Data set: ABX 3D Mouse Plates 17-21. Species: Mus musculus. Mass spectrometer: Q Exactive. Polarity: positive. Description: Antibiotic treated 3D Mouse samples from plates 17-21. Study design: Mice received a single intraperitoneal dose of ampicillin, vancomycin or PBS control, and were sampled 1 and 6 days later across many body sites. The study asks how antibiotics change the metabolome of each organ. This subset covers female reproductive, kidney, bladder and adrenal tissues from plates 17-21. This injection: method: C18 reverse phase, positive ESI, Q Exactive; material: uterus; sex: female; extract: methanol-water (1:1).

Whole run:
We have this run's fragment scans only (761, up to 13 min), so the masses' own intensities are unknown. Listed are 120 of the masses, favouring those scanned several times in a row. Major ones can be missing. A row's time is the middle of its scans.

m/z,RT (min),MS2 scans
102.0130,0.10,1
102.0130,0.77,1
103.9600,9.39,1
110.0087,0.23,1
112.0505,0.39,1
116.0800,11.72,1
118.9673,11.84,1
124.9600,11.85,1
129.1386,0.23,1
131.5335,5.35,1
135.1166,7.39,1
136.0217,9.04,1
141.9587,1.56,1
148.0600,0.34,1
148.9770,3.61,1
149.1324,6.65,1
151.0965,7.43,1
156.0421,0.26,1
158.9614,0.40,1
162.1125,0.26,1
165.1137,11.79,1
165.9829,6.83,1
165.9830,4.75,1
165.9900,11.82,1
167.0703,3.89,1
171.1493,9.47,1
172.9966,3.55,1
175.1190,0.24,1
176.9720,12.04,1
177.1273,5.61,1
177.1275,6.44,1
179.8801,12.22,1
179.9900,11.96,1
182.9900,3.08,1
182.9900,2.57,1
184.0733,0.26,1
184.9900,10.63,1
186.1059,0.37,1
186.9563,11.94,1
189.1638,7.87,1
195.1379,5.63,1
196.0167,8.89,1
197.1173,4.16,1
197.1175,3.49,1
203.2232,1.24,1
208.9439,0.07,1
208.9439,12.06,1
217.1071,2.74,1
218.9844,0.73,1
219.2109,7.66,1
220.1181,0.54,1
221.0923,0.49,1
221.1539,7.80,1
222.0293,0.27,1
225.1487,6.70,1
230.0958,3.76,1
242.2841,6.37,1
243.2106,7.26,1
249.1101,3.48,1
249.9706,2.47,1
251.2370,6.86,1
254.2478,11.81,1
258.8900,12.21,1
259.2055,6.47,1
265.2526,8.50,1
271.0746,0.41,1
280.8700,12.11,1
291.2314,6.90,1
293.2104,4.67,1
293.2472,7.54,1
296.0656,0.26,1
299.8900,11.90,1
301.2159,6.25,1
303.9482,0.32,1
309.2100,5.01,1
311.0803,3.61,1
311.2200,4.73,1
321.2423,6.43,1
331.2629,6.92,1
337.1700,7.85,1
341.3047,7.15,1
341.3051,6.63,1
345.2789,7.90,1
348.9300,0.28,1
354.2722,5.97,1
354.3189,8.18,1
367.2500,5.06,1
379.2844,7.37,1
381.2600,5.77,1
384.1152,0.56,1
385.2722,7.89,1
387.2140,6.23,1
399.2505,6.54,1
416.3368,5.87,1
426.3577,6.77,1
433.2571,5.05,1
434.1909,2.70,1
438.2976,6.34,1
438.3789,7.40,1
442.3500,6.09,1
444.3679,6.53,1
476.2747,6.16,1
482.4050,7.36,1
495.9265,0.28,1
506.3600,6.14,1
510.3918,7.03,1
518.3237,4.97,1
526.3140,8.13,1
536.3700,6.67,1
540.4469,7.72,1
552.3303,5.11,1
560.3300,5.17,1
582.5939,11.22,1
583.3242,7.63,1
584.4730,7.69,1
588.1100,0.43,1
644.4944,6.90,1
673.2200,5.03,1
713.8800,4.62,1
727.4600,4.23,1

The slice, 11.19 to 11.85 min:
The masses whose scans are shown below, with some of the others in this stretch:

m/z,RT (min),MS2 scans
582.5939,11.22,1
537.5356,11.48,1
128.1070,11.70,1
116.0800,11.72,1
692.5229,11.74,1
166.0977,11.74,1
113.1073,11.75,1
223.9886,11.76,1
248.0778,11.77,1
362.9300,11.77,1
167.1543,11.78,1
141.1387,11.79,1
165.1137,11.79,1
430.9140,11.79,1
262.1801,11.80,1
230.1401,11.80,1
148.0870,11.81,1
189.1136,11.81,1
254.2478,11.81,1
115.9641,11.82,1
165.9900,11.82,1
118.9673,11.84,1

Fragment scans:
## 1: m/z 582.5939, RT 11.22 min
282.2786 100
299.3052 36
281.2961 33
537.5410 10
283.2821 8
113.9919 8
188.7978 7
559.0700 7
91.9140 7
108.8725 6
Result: Tentatively N-[2-(hexadecanoylamino)ethyl]octadecanamide, CCCCCCCCCCCCCCCCCC(=O)NCCNC(=O)CCCCCCCCCCCCCCC or a related isomer (C36H72N2O2, [M+NH4]+). (p = 0.63).
Fragment ions: 299.3052: C18H39N2O+; 282.2786: C18H36NO+; 281.2961: C18H37N2+

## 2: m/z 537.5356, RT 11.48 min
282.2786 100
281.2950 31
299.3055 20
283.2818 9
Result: C34H69N2O2+; most likely C34H68N2O2 as [M+H]+. No structure assigned. (p = 1.00). Class: Fatty Acyls.
Fragment ions: 299.3055: C18H39N2O+; 282.2786: C18H36NO+; 281.2950: C18H37N2+
Possible structures for C34H68N2O2 [M+H]+ (probability): N-[2-(hexadecanoylamino)ethyl]hexadecanamide, CCCCCCCCCCCCCCCC(=O)NCCNC(=O)CCCCCCCCCCCCCCC (58%); something else (42%)

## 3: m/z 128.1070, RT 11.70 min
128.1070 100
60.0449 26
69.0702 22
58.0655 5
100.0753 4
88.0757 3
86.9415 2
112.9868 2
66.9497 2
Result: Ion formula C7H14NO+; adduct and structure open. (p = 1.00).
Fragment ions: 128.1070: precursor; 100.0753: C5H10NO+ loss of C2H4; 88.0757: C4H10NO+ loss of C3H4; 69.0702: C5H9+ loss of C2H5NO; 60.0449: C2H6NO+ loss of C5H8; 58.0655: C3H8N+ loss of C4H6O
Possible structures for C7H13NO [M+H]+ (probability): N-cyclopentylacetamide, CC(=O)NC1CCCC1 (17%); 2,4,4-trimethyl-5,6-dihydro-1,3-oxazine, CC1=NC(C)(C)CCO1 (4%); something else (79%)

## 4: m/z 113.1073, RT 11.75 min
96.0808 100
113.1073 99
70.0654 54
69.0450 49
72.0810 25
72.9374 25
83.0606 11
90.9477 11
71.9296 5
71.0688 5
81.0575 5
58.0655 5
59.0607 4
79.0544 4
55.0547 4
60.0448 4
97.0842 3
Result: C6H13N2+; most likely C6H12N2 as [M+H]+. No structure assigned. (p = 0.96).
Fragment ions: 113.1073: precursor; 96.0808: C6H10N+ loss of NH3; 83.0606: C4H7N2+ loss of C2H6; 72.0810: C4H10N+ loss of C2H3N; 70.0654: C4H8N+ loss of C2H5N; 69.0450: C3H5N2+ loss of C3H8; 59.0607: C2H7N2+ loss of C4H6; 58.0655: C3H8N+ loss of C3H5N; 55.0547: C4H7+ loss of C2H6N2
Possible structures for C6H12N2 [M+H]+ (probability): 2,4,5-trimethyl-2,3-dihydro-1H-imidazole, CC1=C(C)NC(C)N1 (6%); 5,6-dimethyl-1,2,3,6-tetrahydropyrazine, CC1=NCCNC1C (6%); something else (88%)

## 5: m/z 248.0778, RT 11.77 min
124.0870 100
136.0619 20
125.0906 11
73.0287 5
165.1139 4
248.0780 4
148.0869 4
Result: C10H10N5O3+ fits the precursor's mass; [M+H]+ of C10H9N5O3. Structure not assigned.
Fragment ions: 248.0780: precursor; 136.0619: C5H6N5+; 73.0287: C3H5O2+

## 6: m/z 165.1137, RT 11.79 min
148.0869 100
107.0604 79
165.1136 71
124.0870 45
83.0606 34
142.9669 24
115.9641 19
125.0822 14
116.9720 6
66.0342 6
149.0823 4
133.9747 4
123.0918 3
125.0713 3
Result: Ion formula C8H13N4+; adduct and structure open. (p = 1.00).
Fragment ions: 165.1136: precursor; 149.0823: C7H9N4+ loss of CH4; 148.0869: C8H10N3+ loss of NH3; 125.0822: C5H9N4+ loss of C3H4; 124.0870: C6H10N3+ loss of C2H3N; 107.0604: C6H7N2+ loss of C2H6N2; 83.0606: C4H7N2+ loss of C4H6N2; 66.0342: C4H4N+ loss of C4H9N3

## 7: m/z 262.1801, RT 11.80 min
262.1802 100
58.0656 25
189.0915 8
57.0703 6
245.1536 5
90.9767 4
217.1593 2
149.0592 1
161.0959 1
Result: Ion formula C16H24NO2+; adduct and structure open. (p = 1.00).
Fragment ions: 262.1802: precursor; 245.1536: C16H21O2+ loss of NH3; 217.1593: C15H21O+ loss of CH3NO; 189.0915: C12H13O2+ loss of C4H11N; 161.0959: C11H13O+; 149.0592: C9H9O2+; 58.0656: C3H8N+; 57.0703: C4H9+

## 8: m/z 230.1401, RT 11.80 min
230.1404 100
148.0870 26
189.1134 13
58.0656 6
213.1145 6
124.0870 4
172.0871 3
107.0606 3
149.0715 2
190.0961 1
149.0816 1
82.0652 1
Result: Ion formula C12H16N5+; adduct and structure open. (p = 1.00). Class: Diazines.
Fragment ions: 230.1404: precursor; 189.1134: C10H13N4+ loss of C2H3N; 172.0871: C10H10N3+ loss of C2H6N2; 149.0816: C7H9N4+ loss of C5H7N; 148.0870: C8H10N3+ loss of C4H6N2; 124.0870: C6H10N3+; 107.0606: C6H7N2+; 58.0656: C3H8N+

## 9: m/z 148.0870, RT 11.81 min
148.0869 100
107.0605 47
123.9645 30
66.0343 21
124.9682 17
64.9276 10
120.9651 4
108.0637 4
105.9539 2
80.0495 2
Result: Ion formula C8H10N3+; adduct and structure open. (p = 1.00).
Fragment ions: 148.0869: precursor; 107.0605: C6H7N2+ loss of C2H3N; 66.0343: C4H4N+ loss of C4H6N2

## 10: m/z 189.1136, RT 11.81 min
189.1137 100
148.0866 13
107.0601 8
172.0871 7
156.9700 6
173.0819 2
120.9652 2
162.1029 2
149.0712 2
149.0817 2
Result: Ion formula C10H13N4+; adduct and structure open. Possibly formed in the source. (p = 1.00).
Fragment ions: 189.1137: precursor; 173.0819: C9H9N4+ loss of CH4; 172.0871: C10H10N3+ loss of NH3; 162.1029: C9H12N3+ loss of HCN; 149.0817: C7H9N4+ loss of C3H4; 148.0866: C8H10N3+ loss of C2H3N; 107.0601: C6H7N2+ loss of C4H6N2

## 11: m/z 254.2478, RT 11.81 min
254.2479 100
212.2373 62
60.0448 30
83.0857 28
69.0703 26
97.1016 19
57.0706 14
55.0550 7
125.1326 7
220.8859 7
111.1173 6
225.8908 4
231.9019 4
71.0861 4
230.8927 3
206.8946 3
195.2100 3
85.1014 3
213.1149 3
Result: Ion formula C16H32NO+; adduct and structure open. (p = 1.00).
Fragment ions: 254.2479: precursor; 212.2373: C14H30N+ loss of C2H2O; 195.2100: C14H27+ loss of C2H5NO; 125.1326: C9H17+; 111.1173: C8H15+; 97.1016: C7H13+; 85.1014: C6H13+; 83.0857: C6H11+; 71.0861: C5H11+; 69.0703: C5H9+; 60.0448: C2H6NO+; 57.0706: C4H9+; 55.0550: C4H7+

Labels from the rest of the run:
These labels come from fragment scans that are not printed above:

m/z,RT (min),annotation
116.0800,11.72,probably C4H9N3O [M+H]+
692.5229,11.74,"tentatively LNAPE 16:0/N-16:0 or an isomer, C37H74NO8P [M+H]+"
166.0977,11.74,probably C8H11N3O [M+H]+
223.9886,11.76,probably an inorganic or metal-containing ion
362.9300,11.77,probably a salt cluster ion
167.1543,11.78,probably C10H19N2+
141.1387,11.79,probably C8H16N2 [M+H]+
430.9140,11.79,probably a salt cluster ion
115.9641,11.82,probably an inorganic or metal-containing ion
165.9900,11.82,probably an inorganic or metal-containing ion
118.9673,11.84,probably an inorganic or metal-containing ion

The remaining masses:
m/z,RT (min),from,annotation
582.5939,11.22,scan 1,"tentatively N-[2-(hexadecanoylamino)ethyl]octadecanamide or an isomer, C36H72N2O2 [M+NH4]+, usually a lab contaminant"
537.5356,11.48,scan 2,probably C34H68N2O2 [M+H]+
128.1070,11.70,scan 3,C7H14NO+
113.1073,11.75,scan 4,probably C6H12N2 [M+H]+
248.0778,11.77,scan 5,probably C10H9N5O3 [M+H]+
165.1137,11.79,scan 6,C8H13N4+
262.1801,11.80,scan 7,C16H24NO2+
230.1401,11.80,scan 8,C12H16N5+
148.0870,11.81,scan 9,C8H10N3+
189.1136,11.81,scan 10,C10H13N4+
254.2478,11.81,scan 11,C16H32NO+